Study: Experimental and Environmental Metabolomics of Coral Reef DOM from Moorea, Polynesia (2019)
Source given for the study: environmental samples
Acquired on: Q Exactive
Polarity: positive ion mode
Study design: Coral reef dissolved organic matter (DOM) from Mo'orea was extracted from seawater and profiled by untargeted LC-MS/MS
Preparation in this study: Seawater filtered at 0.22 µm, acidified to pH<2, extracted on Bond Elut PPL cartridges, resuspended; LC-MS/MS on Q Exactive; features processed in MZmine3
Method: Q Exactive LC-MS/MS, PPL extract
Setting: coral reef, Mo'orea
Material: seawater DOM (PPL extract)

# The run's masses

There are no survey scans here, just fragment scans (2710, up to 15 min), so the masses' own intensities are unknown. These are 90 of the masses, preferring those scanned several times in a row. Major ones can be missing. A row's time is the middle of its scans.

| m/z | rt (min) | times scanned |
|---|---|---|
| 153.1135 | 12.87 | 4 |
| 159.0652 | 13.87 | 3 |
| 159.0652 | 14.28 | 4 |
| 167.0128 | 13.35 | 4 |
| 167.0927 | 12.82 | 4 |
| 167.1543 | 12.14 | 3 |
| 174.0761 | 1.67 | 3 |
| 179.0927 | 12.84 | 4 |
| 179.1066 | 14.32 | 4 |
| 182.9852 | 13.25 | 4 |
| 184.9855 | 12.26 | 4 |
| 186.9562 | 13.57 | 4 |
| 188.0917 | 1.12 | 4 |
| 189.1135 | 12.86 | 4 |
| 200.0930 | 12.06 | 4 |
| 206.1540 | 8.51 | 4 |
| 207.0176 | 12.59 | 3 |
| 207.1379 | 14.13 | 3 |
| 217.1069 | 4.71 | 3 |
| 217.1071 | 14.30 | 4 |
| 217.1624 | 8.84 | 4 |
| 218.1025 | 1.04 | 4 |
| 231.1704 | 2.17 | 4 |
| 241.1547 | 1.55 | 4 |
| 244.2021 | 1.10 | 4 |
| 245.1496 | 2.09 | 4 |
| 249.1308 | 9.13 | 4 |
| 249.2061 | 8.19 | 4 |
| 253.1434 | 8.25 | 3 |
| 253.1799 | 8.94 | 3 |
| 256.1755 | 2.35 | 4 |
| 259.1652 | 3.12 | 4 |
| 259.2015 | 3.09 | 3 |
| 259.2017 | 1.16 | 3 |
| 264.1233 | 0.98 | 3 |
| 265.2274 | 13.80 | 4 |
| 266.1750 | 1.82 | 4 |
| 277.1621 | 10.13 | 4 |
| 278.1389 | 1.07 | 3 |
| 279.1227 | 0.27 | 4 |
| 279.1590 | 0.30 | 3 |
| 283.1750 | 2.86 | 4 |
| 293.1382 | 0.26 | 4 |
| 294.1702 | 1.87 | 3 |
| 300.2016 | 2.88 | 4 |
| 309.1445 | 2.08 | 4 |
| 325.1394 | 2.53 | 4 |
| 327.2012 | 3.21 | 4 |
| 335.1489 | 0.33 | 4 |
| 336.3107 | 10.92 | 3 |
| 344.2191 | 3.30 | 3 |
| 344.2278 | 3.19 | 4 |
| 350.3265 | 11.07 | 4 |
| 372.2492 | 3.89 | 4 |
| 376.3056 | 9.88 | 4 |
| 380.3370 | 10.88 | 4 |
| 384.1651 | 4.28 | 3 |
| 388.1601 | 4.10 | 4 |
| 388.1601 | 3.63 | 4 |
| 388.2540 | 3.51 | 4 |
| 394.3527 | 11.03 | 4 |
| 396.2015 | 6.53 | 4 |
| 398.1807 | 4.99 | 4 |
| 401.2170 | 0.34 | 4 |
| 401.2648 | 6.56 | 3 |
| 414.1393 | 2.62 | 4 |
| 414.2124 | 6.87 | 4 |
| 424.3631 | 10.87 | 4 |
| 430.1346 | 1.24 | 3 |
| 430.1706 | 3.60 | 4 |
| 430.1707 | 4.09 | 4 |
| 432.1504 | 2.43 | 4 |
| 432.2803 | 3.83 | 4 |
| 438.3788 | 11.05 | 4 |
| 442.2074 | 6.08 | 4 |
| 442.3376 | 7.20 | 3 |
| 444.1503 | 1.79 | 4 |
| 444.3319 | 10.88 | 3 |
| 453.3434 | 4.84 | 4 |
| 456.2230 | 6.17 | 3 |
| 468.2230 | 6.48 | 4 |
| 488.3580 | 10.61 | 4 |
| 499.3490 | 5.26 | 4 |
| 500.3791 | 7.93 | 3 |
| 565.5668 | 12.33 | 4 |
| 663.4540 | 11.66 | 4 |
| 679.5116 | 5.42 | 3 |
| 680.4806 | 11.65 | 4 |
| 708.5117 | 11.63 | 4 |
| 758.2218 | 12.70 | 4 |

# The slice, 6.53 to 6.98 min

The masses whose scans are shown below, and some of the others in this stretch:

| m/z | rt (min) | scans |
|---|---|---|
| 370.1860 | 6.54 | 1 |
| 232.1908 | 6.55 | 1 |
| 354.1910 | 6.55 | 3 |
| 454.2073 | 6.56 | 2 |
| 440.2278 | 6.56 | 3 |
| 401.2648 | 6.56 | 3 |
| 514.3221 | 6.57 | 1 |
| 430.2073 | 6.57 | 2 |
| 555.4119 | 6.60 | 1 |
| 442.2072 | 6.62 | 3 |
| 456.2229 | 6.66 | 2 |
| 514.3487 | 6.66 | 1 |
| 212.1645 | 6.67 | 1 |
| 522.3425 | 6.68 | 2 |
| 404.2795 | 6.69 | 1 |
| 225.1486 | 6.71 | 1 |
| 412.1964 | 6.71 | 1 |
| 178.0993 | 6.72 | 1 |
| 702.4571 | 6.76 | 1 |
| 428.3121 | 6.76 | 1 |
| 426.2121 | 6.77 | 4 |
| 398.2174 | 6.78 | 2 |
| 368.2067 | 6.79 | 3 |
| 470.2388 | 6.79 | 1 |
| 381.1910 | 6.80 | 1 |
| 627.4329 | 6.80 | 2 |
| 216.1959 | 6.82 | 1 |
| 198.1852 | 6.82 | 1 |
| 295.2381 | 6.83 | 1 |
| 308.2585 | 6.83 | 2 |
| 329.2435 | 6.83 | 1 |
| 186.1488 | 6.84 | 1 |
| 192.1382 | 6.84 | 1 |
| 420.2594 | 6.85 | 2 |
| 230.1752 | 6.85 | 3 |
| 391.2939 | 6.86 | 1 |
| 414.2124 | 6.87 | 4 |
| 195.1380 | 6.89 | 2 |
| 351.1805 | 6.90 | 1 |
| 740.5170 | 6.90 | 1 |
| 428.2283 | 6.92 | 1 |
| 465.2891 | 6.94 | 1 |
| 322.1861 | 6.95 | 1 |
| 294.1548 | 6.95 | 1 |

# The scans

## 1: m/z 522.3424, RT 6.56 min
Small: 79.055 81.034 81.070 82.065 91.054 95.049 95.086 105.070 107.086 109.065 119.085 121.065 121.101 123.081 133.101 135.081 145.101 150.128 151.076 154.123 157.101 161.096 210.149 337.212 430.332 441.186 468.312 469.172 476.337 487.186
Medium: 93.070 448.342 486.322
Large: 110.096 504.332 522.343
Composition C29H48NO7+; not identified further. (p = 1.00).
Annotated peaks:
  522.343: C29H48NO7+ (precursor)
  504.332: C29H46NO6+ (H2O lost)
  486.322: C29H44NO5+ (2 H2O lost)
  448.342: C27H46NO4+ (C2H2O3 lost)
  430.332: C27H44NO3+ (C2H4O4 lost)
  210.149: C12H20NO2+
  110.096: C7H12N+
  109.065: C7H9O+
  93.070: C7H9+

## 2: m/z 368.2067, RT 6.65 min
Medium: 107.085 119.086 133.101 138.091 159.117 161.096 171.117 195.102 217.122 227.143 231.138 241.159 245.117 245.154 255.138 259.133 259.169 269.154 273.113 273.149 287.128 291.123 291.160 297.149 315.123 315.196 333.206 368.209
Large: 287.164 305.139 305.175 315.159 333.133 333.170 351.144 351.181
Likely formula C19H26O6 ([M+NH4]+, ion C19H30NO6+). (p = 0.99).
Annotated peaks:
  368.209: C19H30NO6+ (precursor)
  351.181: C19H27O6+ (NH3 lost)
  333.170: C19H25O5+ (H2O + NH3 lost)
  315.159: C19H23O4+ (2 H2O + NH3 lost)
  305.175: C18H25O4+ (CH5NO2 lost)
  305.139: C17H21O5+
  297.149: C19H21O3+
  291.160: C17H23O4+ (C2H7NO2 lost)
  291.123: C16H19O5+
  287.164: C18H23O3+
  287.128: C17H19O4+
  273.149: C17H21O3+
  273.113: C16H17O4+
  269.154: C18H21O2+
  259.169: C17H23O2+ (C2H7NO4 lost)
  259.133: C16H19O3+
  255.138: C17H19O2+
  245.154: C16H21O2+ (C3H9NO4 lost)
  241.159: C17H21O+
  231.138: C15H19O2+ (C4H11NO4 lost)
  227.143: C16H19O+
  217.122: C14H17O2+ (C5H13NO4 lost)
  195.102: C11H15O3+ (C8H15NO3 lost)
  171.117: C13H15+ (C6H15NO6 lost)
  161.096: C11H13O+
  159.117: C12H15+
  133.101: C10H13+
  119.086: C9H11+
  107.085: C8H11+

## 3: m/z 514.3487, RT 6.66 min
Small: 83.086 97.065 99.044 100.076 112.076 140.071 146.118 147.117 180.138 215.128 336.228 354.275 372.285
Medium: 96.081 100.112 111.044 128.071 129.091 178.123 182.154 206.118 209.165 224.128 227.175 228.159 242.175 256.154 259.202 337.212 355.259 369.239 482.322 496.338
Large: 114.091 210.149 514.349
Likely formula C26H47N3O7 ([M+H]+, ion C26H48N3O7+). (p = 1.00). Class: Fatty Acyls.
Annotated peaks:
  514.349: C26H48N3O7+ (precursor)
  496.338: C26H46N3O6+ (H2O lost)
  482.322: C25H44N3O6+ (CH4O lost)
  372.285: C19H38N3O4+ (C7H10O3 lost)
  369.239: C19H33N2O5+ (C7H15NO2 lost)
  355.259: C19H35N2O4+ (C7H13NO3 lost)
  354.275: C19H36N3O3+ (C7H12O4 lost)
  337.212: C18H29N2O4+ (C8H19NO3 lost)
  259.202: C13H27N2O3+
  256.154: C13H22NO4+
  242.175: C13H24NO3+
  228.159: C12H22NO3+
  227.175: C12H23N2O2+
  224.128: C12H18NO3+
  210.149: C12H20NO2+
  209.165: C12H21N2O+
  206.118: C12H16NO2+
  182.154: C11H20NO+
  178.123: C11H16NO+
  140.071: C7H10NO2+
  129.091: C7H13O2+
  128.071: C6H10NO2+
  114.091: C6H12NO+
  111.044: C6H7O2+
  100.112: C6H14N+
  96.081: C6H10N+
Candidates for C26H47N3O7 [M+H]+, with the chance of each:
  COC(=O)CCCCCNC(=O)CCCCCNC(=O)CCCCCNC(=O)CCCCC(=O)OC, p=0.46
  something else, p=0.54

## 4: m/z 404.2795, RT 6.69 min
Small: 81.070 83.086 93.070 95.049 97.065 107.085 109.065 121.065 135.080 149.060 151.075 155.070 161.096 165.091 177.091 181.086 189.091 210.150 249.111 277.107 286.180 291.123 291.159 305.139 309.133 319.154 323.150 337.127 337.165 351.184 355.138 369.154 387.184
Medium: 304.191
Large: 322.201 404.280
Ion formula probably C24H38NO4+. (p = 0.66).
Annotated peaks:
  404.280: C24H38NO4+ (precursor)
  322.201: C18H28NO4+ (C6H10 lost)
  304.191: C18H26NO3+ (C6H12O lost)
  286.180: C18H24NO2+ (C6H14O2 lost)
  149.060: C9H9O2+

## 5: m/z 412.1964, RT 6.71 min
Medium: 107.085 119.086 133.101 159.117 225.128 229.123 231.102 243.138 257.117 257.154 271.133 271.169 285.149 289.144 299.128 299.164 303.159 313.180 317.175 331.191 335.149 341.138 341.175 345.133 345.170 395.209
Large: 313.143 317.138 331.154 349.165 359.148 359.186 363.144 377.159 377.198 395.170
Likely formula C20H26O8 ([M+NH4]+, ion C20H30NO8+). (p = 0.96).
Annotated peaks:
  395.170: C20H27O8+ (NH3 lost)
  377.159: C20H25O7+ (H2O + NH3 lost)
  363.144: C19H23O7+
  359.148: C20H23O6+ (2 H2O + NH3 lost)
  349.165: C19H25O6+ (CH5NO2 lost)
  345.133: C19H21O6+
  341.138: C20H21O5+
  335.149: C18H23O6+ (C2H7NO2 lost)
  331.154: C19H23O5+
  317.175: C19H25O4+ (CH5NO4 lost)
  317.138: C18H21O5+
  313.143: C19H21O4+
  303.159: C18H23O4+ (C2H7NO4 lost)
  299.164: C19H23O3+
  299.128: C18H19O4+
  289.144: C17H21O4+ (C3H9NO4 lost)
  285.149: C18H21O3+
  271.169: C18H23O2+ (C2H7NO6 lost)
  271.133: C17H19O3+
  257.154: C17H21O2+ (C3H9NO6 lost)
  243.138: C16H19O2+ (C4H11NO6 lost)
  231.102: C14H15O3+ (C6H15NO5 lost)
  229.123: C15H17O2+ (C5H13NO6 lost)
  225.128: C16H17O+
  159.117: C12H15+
  133.101: C10H13+
  119.086: C9H11+
  107.085: C8H11+

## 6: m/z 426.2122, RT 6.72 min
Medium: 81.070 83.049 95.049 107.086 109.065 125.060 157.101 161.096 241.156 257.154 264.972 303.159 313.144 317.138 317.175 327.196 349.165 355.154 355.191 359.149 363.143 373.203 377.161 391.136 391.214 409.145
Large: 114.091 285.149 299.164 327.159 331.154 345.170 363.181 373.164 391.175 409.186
Composition C21H32NO8+; not identified further. (p = 1.00).
Annotated peaks:
  409.186: C21H29O8+ (NH3 lost)
  391.175: C21H27O7+ (H2O + NH3 lost)
  377.161: C20H25O7+
  373.164: C21H25O6+ (2 H2O + NH3 lost)
  363.181: C20H27O6+ (CH5NO2 lost)
  363.143: C19H23O7+
  359.149: C20H23O6+
  355.154: C21H23O5+
  349.165: C19H25O6+ (C2H7NO2 lost)
  345.170: C20H25O5+
  331.154: C19H23O5+
  327.159: C20H23O4+
  317.175: C19H25O4+ (C2H7NO4 lost)
  317.138: C18H21O5+
  313.144: C19H21O4+
  303.159: C18H23O4+ (C3H9NO4 lost)
  299.164: C19H23O3+
  285.149: C18H21O3+
  257.154: C17H21O2+ (C4H11NO6 lost)
  161.096: C11H13O+
  157.101: C12H13+
  125.060: C7H9O2+
  109.065: C7H9O+
  107.086: C8H11+
  95.049: C6H7O+
  83.049: C5H7O+
  81.070: C6H9+

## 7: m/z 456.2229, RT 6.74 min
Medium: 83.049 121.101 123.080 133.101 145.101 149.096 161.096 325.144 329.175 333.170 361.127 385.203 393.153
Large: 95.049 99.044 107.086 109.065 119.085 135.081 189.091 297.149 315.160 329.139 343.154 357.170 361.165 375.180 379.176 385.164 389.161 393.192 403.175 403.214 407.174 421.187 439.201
Likely formula C22H30O9 ([M+NH4]+, ion C22H34NO9+). (p = 0.96).
Annotated peaks:
  421.187: C22H29O8+ (H2O + NH3 lost)
  403.175: C22H27O7+ (2 H2O + NH3 lost)
  393.192: C21H29O7+ (CH5NO2 lost)
  389.161: C21H25O7+
  385.164: C22H25O6+
  379.176: C20H27O7+ (C2H7NO2 lost)
  375.180: C21H27O6+
  361.165: C20H25O6+
  361.127: C19H21O7+
  357.170: C21H25O5+
  343.154: C20H23O5+
  333.170: C19H25O5+ (C3H9NO4 lost)
  329.175: C20H25O4+
  329.139: C19H21O5+
  325.144: C20H21O4+
  315.160: C19H23O4+
  297.149: C19H21O3+
  189.091: C12H13O2+
  161.096: C11H13O+
  149.096: C10H13O+
  145.101: C11H13+
  135.081: C9H11O+
  133.101: C10H13+
  123.080: C8H11O+
  121.101: C9H13+
  119.085: C9H11+
  109.065: C7H9O+
  107.086: C8H11+
  99.044: C5H7O2+
  95.049: C6H7O+
  83.049: C5H7O+

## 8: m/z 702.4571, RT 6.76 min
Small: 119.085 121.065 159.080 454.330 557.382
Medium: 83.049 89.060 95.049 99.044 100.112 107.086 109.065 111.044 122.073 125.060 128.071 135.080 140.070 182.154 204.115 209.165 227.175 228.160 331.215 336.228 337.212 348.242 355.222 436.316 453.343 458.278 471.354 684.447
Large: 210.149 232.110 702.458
Mass differences fit H2O to 684.447. By mass alone: 140.070 C7H10NO2+, 135.080 C9H11O+, 128.071 C6H10NO2+, 125.060 C7H9O2+, 111.044 C6H7O2+, 109.065 C7H9O+, 107.086 C8H11+, 100.112 C6H14N+, 99.044 C5H7O2+, 95.049 C6H7O+, 89.060 C4H9O2+, 83.049 C5H7O+. Formula: undetermined. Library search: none.

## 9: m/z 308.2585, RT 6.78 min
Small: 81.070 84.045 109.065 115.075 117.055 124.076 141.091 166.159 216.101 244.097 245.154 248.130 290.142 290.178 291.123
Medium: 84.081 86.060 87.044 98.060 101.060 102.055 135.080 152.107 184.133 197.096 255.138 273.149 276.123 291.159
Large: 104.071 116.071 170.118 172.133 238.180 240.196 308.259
Composition C19H34NO2+; not identified further. (p = 1.00).
Annotated peaks:
  308.259: C19H34NO2+ (precursor)
  240.196: C14H26NO2+ (C5H8 lost)
  238.180: C14H24NO2+ (C5H10 lost)
  184.133: C10H18NO2+ (C9H16 lost)
  172.133: C9H18NO2+ (C10H16 lost)
  170.118: C9H16NO2+ (C10H18 lost)
  166.159: C11H20N+ (C8H14O2 lost)
  152.107: C9H14NO+ (C10H20O lost)
  135.080: C9H11O+ (C10H23NO lost)
  116.071: C5H10NO2+ (C14H24 lost)
  104.071: C4H10NO2+
  102.055: C4H8NO2+
  101.060: C5H9O2+
  98.060: C5H8NO+
  87.044: C4H7O2+
  86.060: C4H8NO+
  84.081: C5H10N+

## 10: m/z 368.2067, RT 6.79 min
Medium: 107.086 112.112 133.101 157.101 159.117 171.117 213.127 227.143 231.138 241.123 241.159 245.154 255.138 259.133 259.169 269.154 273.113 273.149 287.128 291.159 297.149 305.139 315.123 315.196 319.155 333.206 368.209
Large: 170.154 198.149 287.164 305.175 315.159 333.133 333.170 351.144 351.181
Composition C19H30NO6+; not identified further. (p = 1.00).
Annotated peaks:
  368.209: C19H30NO6+ (precursor)
  351.181: C19H27O6+ (NH3 lost)
  333.170: C19H25O5+ (H2O + NH3 lost)
  319.155: C18H23O5+
  315.159: C19H23O4+ (2 H2O + NH3 lost)
  305.175: C18H25O4+ (CH5NO2 lost)
  305.139: C17H21O5+
  297.149: C19H21O3+
  291.159: C17H23O4+ (C2H7NO2 lost)
  287.164: C18H23O3+
  287.128: C17H19O4+
  273.149: C17H21O3+
  273.113: C16H17O4+
  269.154: C18H21O2+
  259.169: C17H23O2+ (C2H7NO4 lost)
  259.133: C16H19O3+
  255.138: C17H19O2+
  245.154: C16H21O2+ (C3H9NO4 lost)
  241.159: C17H21O+
  241.123: C16H17O2+
  231.138: C15H19O2+ (C4H11NO4 lost)
  227.143: C16H19O+
  198.149: C11H20NO2+ (C8H10O4 lost)
  171.117: C13H15+ (C6H15NO6 lost)
  170.154: C10H20NO+ (C9H10O5 lost)
  159.117: C12H15+
  157.101: C12H13+
  133.101: C10H13+
  107.086: C8H11+

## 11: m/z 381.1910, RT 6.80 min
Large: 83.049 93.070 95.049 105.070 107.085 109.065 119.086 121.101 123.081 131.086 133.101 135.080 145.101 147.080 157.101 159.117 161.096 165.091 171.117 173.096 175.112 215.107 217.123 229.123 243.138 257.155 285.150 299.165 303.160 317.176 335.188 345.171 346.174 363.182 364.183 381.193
Likely formula C20H28O7 ([M+H]+, ion C20H29O7+). (p = 0.96).
Annotated peaks:
  381.193: C20H29O7+ (precursor)
  317.176: C19H25O4+ (CH2O2 + H2O lost)
  303.160: C18H23O4+ (C2H6O3 lost)
  243.138: C16H19O2+ (C4H10O5 lost)
  229.123: C15H17O2+ (C5H12O5 lost)
  217.123: C14H17O2+ (C6H12O5 lost)
  215.107: C14H15O2+ (C6H14O5 lost)
  175.112: C12H15O+
  173.096: C12H13O+
  171.117: C13H15+
  165.091: C10H13O2+
  161.096: C11H13O+
  159.117: C12H15+
  157.101: C12H13+
  147.080: C10H11O+
  145.101: C11H13+
  135.080: C9H11O+
  133.101: C10H13+
  131.086: C10H11+
  123.081: C8H11O+
  121.101: C9H13+
  119.086: C9H11+
  109.065: C7H9O+
  107.085: C8H11+
  105.070: C8H9+
  95.049: C6H7O+
  93.070: C7H9+
  83.049: C5H7O+

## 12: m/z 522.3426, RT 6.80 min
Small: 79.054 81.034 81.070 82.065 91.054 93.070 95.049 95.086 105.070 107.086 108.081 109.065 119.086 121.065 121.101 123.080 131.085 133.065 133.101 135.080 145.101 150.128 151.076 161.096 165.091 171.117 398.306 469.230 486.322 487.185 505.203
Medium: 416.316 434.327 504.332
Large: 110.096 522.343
Composition C29H48NO7+; not identified further. (p = 0.99).
Annotated peaks:
  522.343: C29H48NO7+ (precursor)
  504.332: C29H46NO6+ (H2O lost)
  486.322: C29H44NO5+ (2 H2O lost)
  434.327: C26H44NO4+ (C3H4O3 lost)
  416.316: C26H42NO3+ (C3H6O4 lost)
  110.096: C7H12N+
  93.070: C7H9+
  81.070: C6H9+

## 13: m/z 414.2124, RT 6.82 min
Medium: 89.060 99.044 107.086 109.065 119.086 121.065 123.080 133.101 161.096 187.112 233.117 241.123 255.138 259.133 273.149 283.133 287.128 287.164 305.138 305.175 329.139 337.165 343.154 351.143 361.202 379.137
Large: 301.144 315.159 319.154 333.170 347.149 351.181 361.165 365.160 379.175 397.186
Likely formula C20H28O8 ([M+NH4]+, ion C20H32NO8+). (p = 0.97).
Annotated peaks:
  397.186: C20H29O8+ (NH3 lost)
  379.175: C20H27O7+ (H2O + NH3 lost)
  365.160: C19H25O7+
  361.165: C20H25O6+ (2 H2O + NH3 lost)
  351.181: C19H27O6+ (CH5NO2 lost)
  351.143: C18H23O7+
  347.149: C19H23O6+
  343.154: C20H23O5+
  337.165: C18H25O6+ (C2H7NO2 lost)
  333.170: C19H25O5+
  329.139: C19H21O5+
  319.154: C18H23O5+
  315.159: C19H23O4+
  305.175: C18H25O4+ (C2H7NO4 lost)
  305.138: C17H21O5+
  301.144: C18H21O4+
  287.164: C18H23O3+
  287.128: C17H19O4+
  283.133: C18H19O3+
  273.149: C17H21O3+
  255.138: C17H19O2+
  233.117: C14H17O3+ (C6H15NO5 lost)
  187.112: C13H15O+
  161.096: C11H13O+
  133.101: C10H13+
  123.080: C8H11O+
  121.065: C8H9O+
  119.086: C9H11+
  109.065: C7H9O+
  107.086: C8H11+
  99.044: C5H7O2+
  89.060: C4H9O2+

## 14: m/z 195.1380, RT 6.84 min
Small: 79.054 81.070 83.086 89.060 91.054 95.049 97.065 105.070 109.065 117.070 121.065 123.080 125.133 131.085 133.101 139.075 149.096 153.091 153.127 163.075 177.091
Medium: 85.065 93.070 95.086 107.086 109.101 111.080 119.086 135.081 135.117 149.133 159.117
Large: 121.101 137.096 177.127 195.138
Composition C12H19O2+; not identified further. (p = 1.00).
Annotated peaks:
  195.138: C12H19O2+ (precursor)
  177.127: C12H17O+ (H2O lost)
  159.117: C12H15+ (2 H2O lost)
  153.127: C10H17O+ (C2H2O lost)
  149.133: C11H17+ (CH2O2 lost)
  149.096: C10H13O+ (C2H6O lost)
  137.096: C9H13O+ (C3H6O lost)
  135.117: C10H15+ (C2H4O2 lost)
  135.081: C9H11O+ (C3H8O lost)
  121.101: C9H13+ (C3H6O2 lost)
  121.065: C8H9O+ (C4H10O lost)
  119.086: C9H11+ (C3H8O2 lost)
  111.080: C7H11O+ (C5H8O lost)
  109.101: C8H13+ (C4H6O2 lost)
  109.065: C7H9O+ (C5H10O lost)
  107.086: C8H11+ (C4H8O2 lost)
  95.086: C7H11+ (C5H8O2 lost)
  93.070: C7H9+ (C5H10O2 lost)
  91.054: C7H7+ (C5H12O2 lost)
  85.065: C5H9O+ (C7H10O lost)
  81.070: C6H9+ (C6H10O2 lost)

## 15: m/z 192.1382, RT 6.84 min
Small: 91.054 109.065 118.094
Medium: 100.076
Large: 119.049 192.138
Composition C12H18NO+; not identified further. (p = 1.00).
Annotated peaks:
  192.138: C12H18NO+ (precursor)
  119.049: C8H7O+ (C4H11N lost)
  100.076: C5H10NO+ (C7H8 lost)

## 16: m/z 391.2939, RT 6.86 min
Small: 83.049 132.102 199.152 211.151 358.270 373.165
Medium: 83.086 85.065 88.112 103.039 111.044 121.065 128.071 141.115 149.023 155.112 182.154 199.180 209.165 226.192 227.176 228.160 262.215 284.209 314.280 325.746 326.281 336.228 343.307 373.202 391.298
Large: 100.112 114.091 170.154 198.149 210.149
By mass alone: 170.154 C10H20NO+, 128.071 C6H10NO2+, 121.065 C8H9O+, 114.091 C6H12NO+, 111.044 C6H7O2+, 103.039 C4H7O3+, 100.112 C6H14N+, 88.112 C5H14N+, 85.065 C5H9O+, 83.086 C6H11+. Formula: undetermined. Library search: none.

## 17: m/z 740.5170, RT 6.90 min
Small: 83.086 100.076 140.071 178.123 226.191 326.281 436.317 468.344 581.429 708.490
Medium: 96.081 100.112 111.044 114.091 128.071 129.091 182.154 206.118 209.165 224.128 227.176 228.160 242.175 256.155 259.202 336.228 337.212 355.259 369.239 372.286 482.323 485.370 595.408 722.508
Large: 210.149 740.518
Tentatively COC(=O)CCCCCNC(=O)CCCCCNC(=O)CCCCCNC(=O)CCCCCNC(=O)CCCCCNC(=O)CCCCC(=O)OC or a related isomer (C38H69N5O9, [M+H]+). (p = 0.51). Class: Fatty Acyls.
Annotated peaks:
  740.518: C38H70N5O9+ (precursor)
  722.508: C38H68N5O8+ (H2O lost)
  708.490: C37H66N5O8+ (CH4O lost)
  595.408: C31H55N4O7+ (C7H15NO2 lost)
  485.370: C25H49N4O5+
  482.323: C25H44N3O6+
  468.344: C25H46N3O5+
  372.286: C19H38N3O4+
  369.239: C19H33N2O5+
  355.259: C19H35N2O4+
  337.212: C18H29N2O4+
  336.228: C18H30N3O3+
  259.202: C13H27N2O3+
  256.155: C13H22NO4+
  242.175: C13H24NO3+
  228.160: C12H22NO3+
  227.176: C12H23N2O2+
  224.128: C12H18NO3+
  210.149: C12H20NO2+
  209.165: C12H21N2O+
  206.118: C12H16NO2+
  182.154: C11H20NO+
  140.071: C7H10NO2+
  129.091: C7H13O2+
  128.071: C6H10NO2+
  114.091: C6H12NO+
  111.044: C6H7O2+
  100.112: C6H14N+
  96.081: C6H10N+
Candidates for C38H69N5O9 [M+H]+, with the chance of each:
  COC(=O)CCCCCNC(=O)CCCCCNC(=O)CCCCCNC(=O)CCCCCNC(=O)CCCCCNC(=O)CCCCC(=O)OC, p=0.27
  something else, p=0.73

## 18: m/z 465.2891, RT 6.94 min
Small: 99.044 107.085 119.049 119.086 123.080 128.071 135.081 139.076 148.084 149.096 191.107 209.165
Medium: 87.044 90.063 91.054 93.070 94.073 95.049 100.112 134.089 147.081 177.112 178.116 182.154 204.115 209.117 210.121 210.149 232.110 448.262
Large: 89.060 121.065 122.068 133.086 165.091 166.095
Tentatively OCCOCCOCCOCCOCCOCCOCCOCCOc1ccccc1 (C22H38O9, [M+NH4]+). The selected precursor is its M+1 isotope peak. (p = 0.59)

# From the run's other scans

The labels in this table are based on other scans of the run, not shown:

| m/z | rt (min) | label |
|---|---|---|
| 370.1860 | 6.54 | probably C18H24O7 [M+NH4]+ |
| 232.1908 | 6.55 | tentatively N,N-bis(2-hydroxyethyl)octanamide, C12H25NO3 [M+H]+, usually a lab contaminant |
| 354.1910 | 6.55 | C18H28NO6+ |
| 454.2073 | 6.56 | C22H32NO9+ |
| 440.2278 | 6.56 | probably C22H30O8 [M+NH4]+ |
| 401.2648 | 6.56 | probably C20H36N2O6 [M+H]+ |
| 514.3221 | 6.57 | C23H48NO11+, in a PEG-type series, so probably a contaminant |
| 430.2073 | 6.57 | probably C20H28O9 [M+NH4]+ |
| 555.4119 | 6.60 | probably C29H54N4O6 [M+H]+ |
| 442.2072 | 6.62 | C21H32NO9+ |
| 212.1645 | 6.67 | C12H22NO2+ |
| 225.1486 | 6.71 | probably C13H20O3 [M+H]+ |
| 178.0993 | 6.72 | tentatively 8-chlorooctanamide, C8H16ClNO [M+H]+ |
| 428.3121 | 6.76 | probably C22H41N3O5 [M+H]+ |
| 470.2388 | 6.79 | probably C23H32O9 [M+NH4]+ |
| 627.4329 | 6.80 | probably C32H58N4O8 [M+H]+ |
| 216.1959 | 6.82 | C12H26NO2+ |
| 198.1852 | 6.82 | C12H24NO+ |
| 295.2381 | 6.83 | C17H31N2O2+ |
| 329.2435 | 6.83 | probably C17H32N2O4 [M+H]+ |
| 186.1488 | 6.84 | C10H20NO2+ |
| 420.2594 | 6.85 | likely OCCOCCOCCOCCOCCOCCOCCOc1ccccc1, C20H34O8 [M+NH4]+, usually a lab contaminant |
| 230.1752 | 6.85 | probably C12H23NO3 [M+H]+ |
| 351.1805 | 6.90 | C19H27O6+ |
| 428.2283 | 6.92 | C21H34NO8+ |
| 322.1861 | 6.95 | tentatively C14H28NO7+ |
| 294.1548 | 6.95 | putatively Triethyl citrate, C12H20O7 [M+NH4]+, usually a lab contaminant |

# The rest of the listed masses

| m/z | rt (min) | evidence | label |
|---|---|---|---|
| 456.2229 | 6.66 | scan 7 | probably C22H30O9 [M+NH4]+ |
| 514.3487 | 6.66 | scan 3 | probably C26H47N3O7 [M+H]+ |
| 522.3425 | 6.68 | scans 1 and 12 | C29H48NO7+ |
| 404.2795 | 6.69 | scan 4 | tentatively C24H38NO4+ |
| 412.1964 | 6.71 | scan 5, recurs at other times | probably C20H26O8 [M+NH4]+ (perhaps background, or a peak's tail) |
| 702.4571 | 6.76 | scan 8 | unassigned |
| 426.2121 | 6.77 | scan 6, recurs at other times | C21H32NO8+ (perhaps background, or a peak's tail) |
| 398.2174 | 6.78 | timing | probably [M+NH4]+ of the molecule that gives 381.1910 (C20H28O7) |
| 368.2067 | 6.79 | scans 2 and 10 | probably C19H26O6 [M+NH4]+ |
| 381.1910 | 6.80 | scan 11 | probably C20H28O7 [M+H]+ |
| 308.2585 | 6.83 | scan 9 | C19H34NO2+ |
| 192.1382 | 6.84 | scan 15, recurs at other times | C12H18NO+ (perhaps background, or a peak's tail) |
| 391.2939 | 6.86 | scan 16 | unassigned |
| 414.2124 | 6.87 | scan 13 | probably C20H28O8 [M+NH4]+ |
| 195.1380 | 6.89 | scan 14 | C12H19O2+ |
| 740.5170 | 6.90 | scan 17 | tentatively COC(=O)CCCCCNC(=O)CCCCCNC(=O)CCCCCNC(=O)CCCCCNC(=O)CCCCCNC(=O)CCCCC(=O)OC or an isomer, C38H69N5O9 [M+H]+, usually a lab contaminant |
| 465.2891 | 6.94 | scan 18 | perhaps an isotope peak of C22H42NO9+ |

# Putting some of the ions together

- At 6.80 min, 2 masses probably come from one molecule, C20H28O7: 381.1910 [M+H]+ and 398.2174 [M+NH4]+.